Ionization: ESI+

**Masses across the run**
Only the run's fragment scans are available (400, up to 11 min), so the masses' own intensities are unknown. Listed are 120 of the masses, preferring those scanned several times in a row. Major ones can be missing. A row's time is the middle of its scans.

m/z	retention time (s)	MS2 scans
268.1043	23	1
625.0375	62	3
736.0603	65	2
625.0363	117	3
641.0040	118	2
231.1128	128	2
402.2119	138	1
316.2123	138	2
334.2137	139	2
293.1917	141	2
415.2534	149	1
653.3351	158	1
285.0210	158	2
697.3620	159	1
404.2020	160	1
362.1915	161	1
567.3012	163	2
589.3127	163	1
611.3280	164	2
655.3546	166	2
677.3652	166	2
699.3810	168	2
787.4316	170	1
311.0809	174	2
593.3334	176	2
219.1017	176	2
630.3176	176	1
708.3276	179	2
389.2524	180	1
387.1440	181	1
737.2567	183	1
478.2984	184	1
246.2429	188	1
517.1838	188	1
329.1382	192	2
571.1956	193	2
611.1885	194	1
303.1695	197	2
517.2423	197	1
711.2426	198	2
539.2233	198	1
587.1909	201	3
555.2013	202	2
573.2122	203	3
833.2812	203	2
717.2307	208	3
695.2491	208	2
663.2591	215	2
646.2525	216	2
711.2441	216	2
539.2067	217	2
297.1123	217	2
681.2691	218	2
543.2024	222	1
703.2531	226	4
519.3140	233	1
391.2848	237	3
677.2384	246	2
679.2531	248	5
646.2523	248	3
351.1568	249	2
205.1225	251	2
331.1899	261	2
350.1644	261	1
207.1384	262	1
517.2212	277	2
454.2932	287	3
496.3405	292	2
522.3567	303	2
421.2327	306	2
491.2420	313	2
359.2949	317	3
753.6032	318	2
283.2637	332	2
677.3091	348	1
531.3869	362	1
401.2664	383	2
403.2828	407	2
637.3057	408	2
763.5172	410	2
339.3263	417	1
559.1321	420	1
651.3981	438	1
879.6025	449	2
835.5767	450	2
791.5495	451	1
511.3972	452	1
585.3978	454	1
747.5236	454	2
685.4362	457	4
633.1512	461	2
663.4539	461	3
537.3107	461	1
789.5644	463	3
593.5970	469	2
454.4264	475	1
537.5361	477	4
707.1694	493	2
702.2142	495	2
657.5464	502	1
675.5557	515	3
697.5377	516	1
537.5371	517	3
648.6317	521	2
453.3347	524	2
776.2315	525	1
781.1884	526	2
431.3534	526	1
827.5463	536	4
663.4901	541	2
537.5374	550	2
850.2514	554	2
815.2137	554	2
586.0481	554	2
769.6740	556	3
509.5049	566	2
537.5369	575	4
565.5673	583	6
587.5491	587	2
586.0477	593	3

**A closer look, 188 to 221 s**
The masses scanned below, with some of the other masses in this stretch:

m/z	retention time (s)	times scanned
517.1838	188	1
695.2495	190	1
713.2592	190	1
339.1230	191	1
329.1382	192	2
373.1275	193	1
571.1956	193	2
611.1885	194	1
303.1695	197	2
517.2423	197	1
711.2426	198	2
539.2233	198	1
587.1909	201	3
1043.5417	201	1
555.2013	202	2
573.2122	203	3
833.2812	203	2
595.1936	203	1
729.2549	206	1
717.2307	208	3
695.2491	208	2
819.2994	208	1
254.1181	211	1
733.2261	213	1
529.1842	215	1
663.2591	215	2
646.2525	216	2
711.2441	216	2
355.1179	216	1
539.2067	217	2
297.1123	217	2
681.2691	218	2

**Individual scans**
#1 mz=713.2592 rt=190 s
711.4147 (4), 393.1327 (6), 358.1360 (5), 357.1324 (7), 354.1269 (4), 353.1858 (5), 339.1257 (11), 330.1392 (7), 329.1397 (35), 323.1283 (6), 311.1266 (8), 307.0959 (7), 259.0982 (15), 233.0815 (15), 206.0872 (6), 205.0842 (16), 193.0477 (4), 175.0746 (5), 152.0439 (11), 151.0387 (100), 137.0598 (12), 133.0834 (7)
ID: Best ion formula, uncertain: C40H41O12+. Another ion of the same compound would help confirm this.
Assigned peaks: 393.1327 C23H21O6+; 357.1324 C20H21O6+; 329.1397 C19H21O5+; 323.1283 C20H19O4+; 307.0959 C19H15O4+; 233.0815 C13H13O4+; 175.0746 C11H11O2+; 151.0387 C8H7O3+; 137.0598 C8H9O2+

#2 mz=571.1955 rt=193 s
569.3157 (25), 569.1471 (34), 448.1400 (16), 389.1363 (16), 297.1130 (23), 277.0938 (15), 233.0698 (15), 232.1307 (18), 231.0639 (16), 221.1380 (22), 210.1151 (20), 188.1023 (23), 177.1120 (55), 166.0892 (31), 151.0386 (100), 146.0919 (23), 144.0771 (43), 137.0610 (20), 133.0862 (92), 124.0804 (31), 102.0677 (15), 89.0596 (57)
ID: Low-mass fragments fit 144.0771 C5H10N3O2+, 133.0862 C6H13O3+, 89.0596 C4H9O2+. Formula: undetermined. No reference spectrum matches.

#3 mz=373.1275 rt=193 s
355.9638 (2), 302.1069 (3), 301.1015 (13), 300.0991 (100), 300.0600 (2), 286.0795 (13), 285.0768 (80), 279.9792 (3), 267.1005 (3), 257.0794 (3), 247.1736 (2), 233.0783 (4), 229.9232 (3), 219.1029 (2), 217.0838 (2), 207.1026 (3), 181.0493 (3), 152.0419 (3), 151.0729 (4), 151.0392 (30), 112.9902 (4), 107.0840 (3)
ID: Best ion formula, uncertain: C20H21O7+. Another ion of the same compound would help confirm this.
Assigned peaks: 300.0991 C17H16O5+•; 285.0768 C16H13O5+ loss of C4H8O2; 151.0392 C8H7O3+

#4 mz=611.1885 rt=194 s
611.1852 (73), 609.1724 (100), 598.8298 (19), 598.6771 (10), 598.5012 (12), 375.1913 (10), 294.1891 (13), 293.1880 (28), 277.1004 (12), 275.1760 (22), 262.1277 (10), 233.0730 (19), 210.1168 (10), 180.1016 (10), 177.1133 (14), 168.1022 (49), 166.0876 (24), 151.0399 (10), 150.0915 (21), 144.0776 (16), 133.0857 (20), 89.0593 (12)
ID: Low-mass fragments fit 168.1022 C9H14NO2+, 150.0915 C9H12NO+, 133.0857 C6H13O3+, 89.0593 C4H9O2+. Formula: undetermined. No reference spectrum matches.

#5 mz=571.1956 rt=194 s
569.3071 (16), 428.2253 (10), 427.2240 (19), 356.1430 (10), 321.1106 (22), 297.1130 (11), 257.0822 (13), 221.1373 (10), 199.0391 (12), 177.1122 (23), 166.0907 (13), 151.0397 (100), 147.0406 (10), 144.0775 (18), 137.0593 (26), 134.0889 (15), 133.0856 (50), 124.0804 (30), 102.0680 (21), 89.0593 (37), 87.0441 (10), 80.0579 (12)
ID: Low-mass fragments fit 133.0856 C6H13O3+, 89.0593 C4H9O2+, 87.0441 C4H7O2+. Formula: undetermined. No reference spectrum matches.

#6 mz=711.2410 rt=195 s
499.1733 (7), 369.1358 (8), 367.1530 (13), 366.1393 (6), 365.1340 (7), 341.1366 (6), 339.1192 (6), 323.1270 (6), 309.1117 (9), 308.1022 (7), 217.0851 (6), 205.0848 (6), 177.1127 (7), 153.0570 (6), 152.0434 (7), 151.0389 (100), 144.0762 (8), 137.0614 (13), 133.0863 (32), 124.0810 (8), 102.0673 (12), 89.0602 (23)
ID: Low-mass fragments fit 133.0863 C6H13O3+, 89.0602 C4H9O2+. Formula: undetermined. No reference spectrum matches.

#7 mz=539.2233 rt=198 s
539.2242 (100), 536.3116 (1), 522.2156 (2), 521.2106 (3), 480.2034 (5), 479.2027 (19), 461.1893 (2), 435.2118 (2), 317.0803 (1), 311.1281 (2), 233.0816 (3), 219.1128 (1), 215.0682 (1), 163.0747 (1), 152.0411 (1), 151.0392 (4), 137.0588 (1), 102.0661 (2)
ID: Best ion formula, uncertain: C28H36NaO9+. This scan alone may not settle the call.

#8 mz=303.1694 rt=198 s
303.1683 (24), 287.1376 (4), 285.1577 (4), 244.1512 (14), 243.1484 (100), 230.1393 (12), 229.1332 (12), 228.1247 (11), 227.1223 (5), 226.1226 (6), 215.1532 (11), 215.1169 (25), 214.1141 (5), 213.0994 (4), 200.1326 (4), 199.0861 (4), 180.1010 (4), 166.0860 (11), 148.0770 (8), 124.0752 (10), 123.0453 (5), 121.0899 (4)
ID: Best ion formula, uncertain: C17H23N2O3+. This scan alone may not settle the call.

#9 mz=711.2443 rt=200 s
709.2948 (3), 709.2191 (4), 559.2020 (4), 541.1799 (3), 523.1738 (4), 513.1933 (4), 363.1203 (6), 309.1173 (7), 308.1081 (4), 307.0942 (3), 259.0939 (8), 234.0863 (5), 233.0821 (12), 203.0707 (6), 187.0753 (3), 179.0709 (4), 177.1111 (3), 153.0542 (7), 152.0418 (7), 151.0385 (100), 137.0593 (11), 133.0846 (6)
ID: Best ion formula, uncertain: C40H39O12+.
Assigned peaks: 309.1173 C12H21O9+; 203.0707 C12H11O3+; 153.0542 C8H9O3+; 151.0385 C8H7O3+; 137.0593 C8H9O2+

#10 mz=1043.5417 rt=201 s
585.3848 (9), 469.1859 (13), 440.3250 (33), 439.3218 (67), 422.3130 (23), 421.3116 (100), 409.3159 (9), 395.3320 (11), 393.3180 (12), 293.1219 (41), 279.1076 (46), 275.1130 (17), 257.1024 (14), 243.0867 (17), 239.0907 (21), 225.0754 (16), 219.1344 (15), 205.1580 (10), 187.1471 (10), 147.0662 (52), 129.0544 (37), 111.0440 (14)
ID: [M+H]+ of C52H82O21; a weak lead is Ciwujianoside C1, C=C1CCC2(C(=O)OC3OC(COC4OC(CO)C(OC5OC(C)C(O)C(O)C5O)C(O)C4O)C(O)C(O)C3O)CCC3(C)C(=CCC4C5(C)CCC(OC6OCC(O)C(O)C6O)C(C)(C)C5CCC43C)C2C1 or something close to it.
Assigned peaks: 585.3848 C28H57O12+; 469.1859 C26H29O8+; 439.3218 C29H43O3+; 421.3116 C29H41O2+; 409.3159 C21H45O7+; 395.3320 C28H43O+; 279.1076 C11H19O8+; 275.1130 C12H19O7+; 257.1024 C12H17O6+; 243.0867 C11H15O6+; 239.0907 C12H15O5+; 225.0754 C11H13O5+; 205.1580 C14H21O+; 147.0662 C6H11O4+; 129.0544 C6H9O3+; 111.0440 C6H7O2+

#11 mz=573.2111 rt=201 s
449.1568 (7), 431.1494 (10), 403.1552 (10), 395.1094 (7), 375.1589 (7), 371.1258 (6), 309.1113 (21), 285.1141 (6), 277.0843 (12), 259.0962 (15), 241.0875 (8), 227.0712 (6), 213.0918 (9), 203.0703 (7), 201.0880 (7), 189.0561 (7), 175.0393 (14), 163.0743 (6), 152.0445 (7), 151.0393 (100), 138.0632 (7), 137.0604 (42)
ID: Best ion formula, uncertain: C33H33O9+.
Assigned peaks: 431.1494 C26H23O6+; 403.1552 C25H23O5+; 375.1589 C24H23O4+; 309.1113 C19H17O4+; 259.0962 C15H15O4+; 227.0712 C14H11O3+; 213.0918 C14H13O2+; 203.0703 C12H11O3+; 175.0393 C10H7O3+; 151.0393 C8H7O3+; 137.0604 C8H9O2+

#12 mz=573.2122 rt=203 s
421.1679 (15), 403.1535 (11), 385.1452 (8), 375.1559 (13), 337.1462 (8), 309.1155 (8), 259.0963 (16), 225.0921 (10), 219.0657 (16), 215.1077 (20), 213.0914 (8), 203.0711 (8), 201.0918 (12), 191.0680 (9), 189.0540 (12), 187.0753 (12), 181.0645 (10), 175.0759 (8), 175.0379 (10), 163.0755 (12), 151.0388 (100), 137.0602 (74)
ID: Best ion formula, uncertain: C33H33O9+.
Assigned peaks: 403.1535 C25H23O5+; 385.1452 C25H21O4+; 259.0963 C15H15O4+; 225.0921 C15H13O2+; 219.0657 C12H11O4+; 215.1077 C14H15O2+; 213.0914 C14H13O2+; 203.0711 C12H11O3+; 201.0918 C13H13O2+; 189.0540 C11H9O3+; 187.0753 C12H11O2+; 181.0645 C13H9O+; 175.0759 C11H11O2+; 163.0755 C10H11O2+; 151.0388 C8H7O3+; 137.0602 C8H9O2+

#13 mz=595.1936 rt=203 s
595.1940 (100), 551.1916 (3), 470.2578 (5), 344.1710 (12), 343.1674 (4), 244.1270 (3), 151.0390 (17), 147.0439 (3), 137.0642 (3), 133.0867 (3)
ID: Best ion formula, uncertain: C33H32NaO9+. Another ion of the same compound would help confirm this.
Assigned peaks: 595.1940 precursor; 343.1674 C22H24NaO2+; 151.0390 C8H7O3+; 147.0439 C9H7O2+

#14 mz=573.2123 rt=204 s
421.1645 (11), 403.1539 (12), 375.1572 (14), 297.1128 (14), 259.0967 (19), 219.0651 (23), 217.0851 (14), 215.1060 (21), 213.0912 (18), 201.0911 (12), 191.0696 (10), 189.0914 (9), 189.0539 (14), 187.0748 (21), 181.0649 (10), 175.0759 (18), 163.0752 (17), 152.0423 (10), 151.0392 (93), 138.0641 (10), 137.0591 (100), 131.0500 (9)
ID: Best ion formula, uncertain: C33H33O9+.
Assigned peaks: 421.1645 C25H25O6+; 403.1539 C25H23O5+; 297.1128 C18H17O4+; 259.0967 C15H15O4+; 219.0651 C12H11O4+; 215.1060 C14H15O2+; 213.0912 C14H13O2+; 201.0911 C13H13O2+; 191.0696 C11H11O3+; 189.0914 C12H13O2+; 189.0539 C11H9O3+; 187.0748 C12H11O2+; 181.0649 C13H9O+; 175.0759 C11H11O2+; 163.0752 C10H11O2+; 151.0392 C8H7O3+; 137.0591 C8H9O2+; 131.0500 C9H7O+

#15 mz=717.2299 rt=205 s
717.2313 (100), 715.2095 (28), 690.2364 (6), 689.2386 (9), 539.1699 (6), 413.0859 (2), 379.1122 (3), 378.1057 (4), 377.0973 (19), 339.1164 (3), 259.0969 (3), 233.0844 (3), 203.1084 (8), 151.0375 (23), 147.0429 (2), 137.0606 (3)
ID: Best ion formula, uncertain: C40H38NaO11+. Another ion of the same compound would help confirm this.
Assigned peaks: 717.2313 precursor; 689.2386 C39H38NaO10+ loss of CO; 379.1122 C29H15O+; 339.1164 C27H15+; 259.0969 C15H15O4+; 151.0375 C6H8NaO3+; 137.0606 C8H9O2+

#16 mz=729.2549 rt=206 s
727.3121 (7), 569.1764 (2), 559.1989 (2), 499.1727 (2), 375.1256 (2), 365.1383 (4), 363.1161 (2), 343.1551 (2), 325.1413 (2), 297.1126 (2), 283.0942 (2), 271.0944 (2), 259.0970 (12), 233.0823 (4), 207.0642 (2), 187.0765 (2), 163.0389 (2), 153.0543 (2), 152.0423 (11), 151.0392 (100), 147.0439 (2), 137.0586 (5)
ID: Ion C40H41O13+, likely [M+H]+ of C40H40O13; structure open.
Assigned peaks: 259.0970 C15H15O4+; 151.0392 C8H7O3+

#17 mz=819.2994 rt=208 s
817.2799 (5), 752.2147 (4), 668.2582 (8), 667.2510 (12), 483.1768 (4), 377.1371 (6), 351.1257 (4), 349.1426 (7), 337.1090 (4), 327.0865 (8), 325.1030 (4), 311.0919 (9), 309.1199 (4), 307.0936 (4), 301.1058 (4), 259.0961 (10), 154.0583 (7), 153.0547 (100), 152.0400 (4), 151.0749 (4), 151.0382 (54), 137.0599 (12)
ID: Low-mass fragments fit 153.0547 C8H9O3+, 137.0599 C8H9O2+. Formula: undetermined. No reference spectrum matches.

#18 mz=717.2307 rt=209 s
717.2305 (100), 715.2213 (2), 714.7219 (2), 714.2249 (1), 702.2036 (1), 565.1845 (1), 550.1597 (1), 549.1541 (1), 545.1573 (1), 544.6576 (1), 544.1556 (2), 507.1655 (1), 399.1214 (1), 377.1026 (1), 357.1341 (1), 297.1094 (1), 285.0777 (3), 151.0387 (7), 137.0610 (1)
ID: The ion is C40H38NaO11+. Another ion of the same compound would help confirm this.

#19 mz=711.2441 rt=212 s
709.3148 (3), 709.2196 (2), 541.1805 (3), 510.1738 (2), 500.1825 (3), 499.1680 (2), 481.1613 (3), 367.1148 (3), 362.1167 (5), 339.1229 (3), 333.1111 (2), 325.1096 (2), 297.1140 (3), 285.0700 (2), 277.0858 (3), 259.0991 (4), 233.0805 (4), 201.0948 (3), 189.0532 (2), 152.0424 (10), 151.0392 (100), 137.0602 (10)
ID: Best ion formula, uncertain: C40H39O12+. This scan alone may not settle the call.
Assigned peaks: 151.0392 C8H7O3+; 137.0602 C8H9O2+

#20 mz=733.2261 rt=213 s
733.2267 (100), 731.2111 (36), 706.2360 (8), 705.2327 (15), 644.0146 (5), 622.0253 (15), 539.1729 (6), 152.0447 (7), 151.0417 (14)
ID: Best ion formula, uncertain: C40H38NaO12+. Another ion of the same compound would help confirm this.

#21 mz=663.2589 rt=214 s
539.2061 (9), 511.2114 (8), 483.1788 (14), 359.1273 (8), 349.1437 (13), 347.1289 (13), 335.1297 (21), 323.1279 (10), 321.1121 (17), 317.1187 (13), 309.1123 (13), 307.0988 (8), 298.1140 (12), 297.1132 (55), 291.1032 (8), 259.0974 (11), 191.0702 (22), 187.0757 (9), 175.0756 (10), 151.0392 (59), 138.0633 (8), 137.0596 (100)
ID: Best ion formula, uncertain: C40H39O9+.
Assigned peaks: 539.2061 C33H31O7+; 511.2114 C32H31O6+; 359.1273 C23H19O4+; 349.1437 C22H21O4+; 347.1289 C22H19O4+; 323.1279 C20H19O4+; 321.1121 C20H17O4+; 309.1123 C19H17O4+; 297.1132 C18H17O4+; 259.0974 C15H15O4+; 191.0702 C11H11O3+; 187.0757 C12H11O2+; 175.0756 C11H11O2+; 151.0392 C8H7O3+; 137.0596 C8H9O2+

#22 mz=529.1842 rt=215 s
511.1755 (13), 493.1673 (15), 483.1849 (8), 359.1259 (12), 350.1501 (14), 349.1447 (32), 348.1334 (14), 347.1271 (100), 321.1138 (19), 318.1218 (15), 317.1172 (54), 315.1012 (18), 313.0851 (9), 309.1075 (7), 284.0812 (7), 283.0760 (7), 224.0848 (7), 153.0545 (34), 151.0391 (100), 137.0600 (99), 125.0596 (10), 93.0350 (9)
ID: Best ion formula, uncertain: C31H29O8+.
Assigned peaks: 511.1755 C31H27O7+ loss of H2O; 349.1447 C22H21O4+; 347.1271 C22H19O4+; 317.1172 C21H17O3+; 315.1012 C21H15O3+; 313.0851 C21H13O3+; 283.0760 C20H11O2+; 153.0545 C8H9O3+; 151.0391 C8H7O3+; 137.0600 C8H9O2+; 125.0596 C7H9O2+

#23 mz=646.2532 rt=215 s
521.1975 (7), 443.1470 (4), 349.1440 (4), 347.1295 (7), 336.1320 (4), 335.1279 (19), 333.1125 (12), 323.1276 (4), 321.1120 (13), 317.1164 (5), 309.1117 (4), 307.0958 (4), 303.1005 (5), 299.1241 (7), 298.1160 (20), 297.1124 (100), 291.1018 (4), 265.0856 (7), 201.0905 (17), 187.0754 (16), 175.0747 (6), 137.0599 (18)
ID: Low-mass fragments fit 137.0599 C8H9O2+. Candidate ion formulas, none certain: C36H37N3NaO7+ 0.10. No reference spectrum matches.

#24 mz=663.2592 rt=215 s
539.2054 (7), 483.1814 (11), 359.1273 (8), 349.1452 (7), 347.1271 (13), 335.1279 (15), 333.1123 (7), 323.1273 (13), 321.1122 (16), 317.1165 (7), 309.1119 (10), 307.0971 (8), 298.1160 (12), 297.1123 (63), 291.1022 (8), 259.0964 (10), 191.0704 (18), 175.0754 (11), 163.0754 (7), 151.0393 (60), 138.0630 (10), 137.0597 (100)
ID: Best ion formula, uncertain: C40H39O9+.
Assigned peaks: 539.2054 C33H31O7+; 483.1814 C30H27O6+; 359.1273 C23H19O4+; 347.1271 C22H19O4+; 335.1279 C21H19O4+; 333.1123 C21H17O4+; 323.1273 C20H19O4+; 321.1122 C20H17O4+; 317.1165 C21H17O3+; 309.1119 C19H17O4+; 307.0971 C19H15O4+; 297.1123 C18H17O4+; 291.1022 C19H15O3+; 259.0964 C15H15O4+; 191.0704 C11H11O3+; 175.0754 C11H11O2+; 163.0754 C10H11O2+; 151.0393 C8H7O3+; 137.0597 C8H9O2+

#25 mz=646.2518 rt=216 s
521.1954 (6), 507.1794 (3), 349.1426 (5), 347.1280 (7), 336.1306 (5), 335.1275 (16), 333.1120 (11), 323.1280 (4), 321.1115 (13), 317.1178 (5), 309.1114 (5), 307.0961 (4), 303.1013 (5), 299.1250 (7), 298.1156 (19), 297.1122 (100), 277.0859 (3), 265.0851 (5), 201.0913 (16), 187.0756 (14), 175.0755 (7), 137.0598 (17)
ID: Formula: undetermined. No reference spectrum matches.

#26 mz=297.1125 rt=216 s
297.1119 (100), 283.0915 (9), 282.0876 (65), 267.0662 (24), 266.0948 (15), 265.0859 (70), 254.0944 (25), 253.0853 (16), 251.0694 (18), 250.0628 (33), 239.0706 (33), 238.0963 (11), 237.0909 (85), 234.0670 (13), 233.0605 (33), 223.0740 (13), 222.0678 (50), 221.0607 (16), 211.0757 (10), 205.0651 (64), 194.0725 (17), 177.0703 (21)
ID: Ion C18H17O4+, likely [M+H]+ of C18H16O4; structure open.
Assigned peaks: 297.1119 precursor; 267.0662 C16H11O4+ loss of C2H6; 266.0948 C17H14O3+•; 265.0859 C17H13O3+ loss of CH4O; 254.0944 C16H14O3+•; 253.0853 C16H13O3+ loss of C2H4O; 250.0628 C16H10O3+•; 239.0706 C15H11O3+ loss of C3H6O; 237.0909 C16H13O2+ loss of C2H4O2; 234.0670 C16H10O2+•; 233.0605 C16H9O2+; 222.0678 C15H10O2+•; 221.0607 C15H9O2+ loss of C3H8O2; 211.0757 C14H11O2+ loss of C4H6O2; 205.0651 C15H9O+ loss of C3H8O3; 194.0725 C14H10O+•; 177.0703 C14H9+
Ranked candidates for C18H16O4 [M+H]+: 5-(4-hydroxy-3-methoxyphenyl)-3-methoxynaphthalen-2-ol, COc1cc(-c2cccc3cc(O)c(OC)cc23)ccc1O 0.37; Dehydroxymethylailanthoidol, C=Cc1cc(OC)c2oc(-c3ccc(O)c(OC)c3)cc2c1 0.11; 8-(4-hydroxy-3-methoxyphenyl)-3-methoxynaphthalen-2-ol, COc1cc(-c2cccc3cc(OC)c(O)cc23)ccc1O 0.09; COc1ccc(C=Cc2cc(OC)c3ccoc3c2)cc1O 0.05; COc1ccc(C=Cc2cc(OC)c3occc3c2)cc1O 0.05; not listed 0.33

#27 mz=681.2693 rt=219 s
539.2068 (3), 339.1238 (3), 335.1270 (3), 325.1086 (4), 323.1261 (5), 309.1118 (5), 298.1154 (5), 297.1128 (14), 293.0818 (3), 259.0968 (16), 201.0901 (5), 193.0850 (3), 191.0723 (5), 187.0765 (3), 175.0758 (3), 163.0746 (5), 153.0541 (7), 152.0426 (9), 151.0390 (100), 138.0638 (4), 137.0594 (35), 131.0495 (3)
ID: Tentatively Ramonanin B, (rel)-, C=C1C(c2ccc(O)c(OC)c2)OC(c2ccc(O)c(OC)c2)C12CCC1=C(C2)C(c2ccc(O)c(OC)c2)OC1c1ccc(O)c(OC)c1 (C40H40O10, [M+H]+).
Assigned peaks: 309.1118 C19H17O4+; 297.1128 C18H17O4+; 259.0968 C15H15O4+; 163.0746 C10H11O2+; 153.0541 C8H9O3+; 151.0390 C8H7O3+; 137.0594 C8H9O2+
Ranked candidates for C40H40O10 [M+H]+: Ramonanin B, (rel)-, C=C1C(c2ccc(O)c(OC)c2)OC(c2ccc(O)c(OC)c2)C12CCC1=C(C2)C(c2ccc(O)c(OC)c2)OC1c1ccc(O)c(OC)c1 0.68; not listed 0.32

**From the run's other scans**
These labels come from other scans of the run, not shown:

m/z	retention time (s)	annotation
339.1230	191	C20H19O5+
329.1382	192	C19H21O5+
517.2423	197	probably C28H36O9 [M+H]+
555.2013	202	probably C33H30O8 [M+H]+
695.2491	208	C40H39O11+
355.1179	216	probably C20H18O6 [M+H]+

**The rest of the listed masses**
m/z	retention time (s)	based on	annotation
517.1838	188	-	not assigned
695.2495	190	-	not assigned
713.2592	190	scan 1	tentatively C40H41O12+
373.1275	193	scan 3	tentatively C20H21O7+
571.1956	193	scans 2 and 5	not assigned
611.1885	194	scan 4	not assigned
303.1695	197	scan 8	tentatively C17H23N2O3+
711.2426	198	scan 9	tentatively C40H39O12+
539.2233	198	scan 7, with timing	probably [M+Na]+ of the molecule that gives 517.2423 (C28H36O9)
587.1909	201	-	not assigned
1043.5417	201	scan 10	tentatively Ciwujianoside C1 or an isomer, C52H82O21 [M+H]+
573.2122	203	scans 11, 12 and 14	tentatively C33H33O9+
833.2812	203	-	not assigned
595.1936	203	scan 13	tentatively C33H32NaO9+
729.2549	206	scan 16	probably C40H40O13 [M+H]+
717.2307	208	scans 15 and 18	tentatively C40H38NaO11+
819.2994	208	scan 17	not assigned
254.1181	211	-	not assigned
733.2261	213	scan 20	tentatively C40H38NaO12+
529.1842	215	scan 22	tentatively C31H29O8+
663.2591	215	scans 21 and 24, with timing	probably [M+H-H2O]+ of the molecule that gives 681.2691 (tentatively Ramonanin B, (rel)-)
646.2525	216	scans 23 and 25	not assigned
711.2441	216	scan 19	tentatively C40H39O12+
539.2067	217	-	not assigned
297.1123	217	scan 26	probably C18H16O4 [M+H]+
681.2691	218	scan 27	tentatively Ramonanin B, (rel)-, C40H40O10 [M+H]+

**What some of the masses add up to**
- At 197 s, 2 masses probably come from one molecule, C28H36O9: 517.2423 [M+H]+ and 539.2233 [M+Na]+.
- At 218 s, 2 masses probably come from one molecule, tentatively Ramonanin B, (rel)- (C40H40O10): 681.2691 [M+H]+ and 663.2591 [M+H-H2O]+.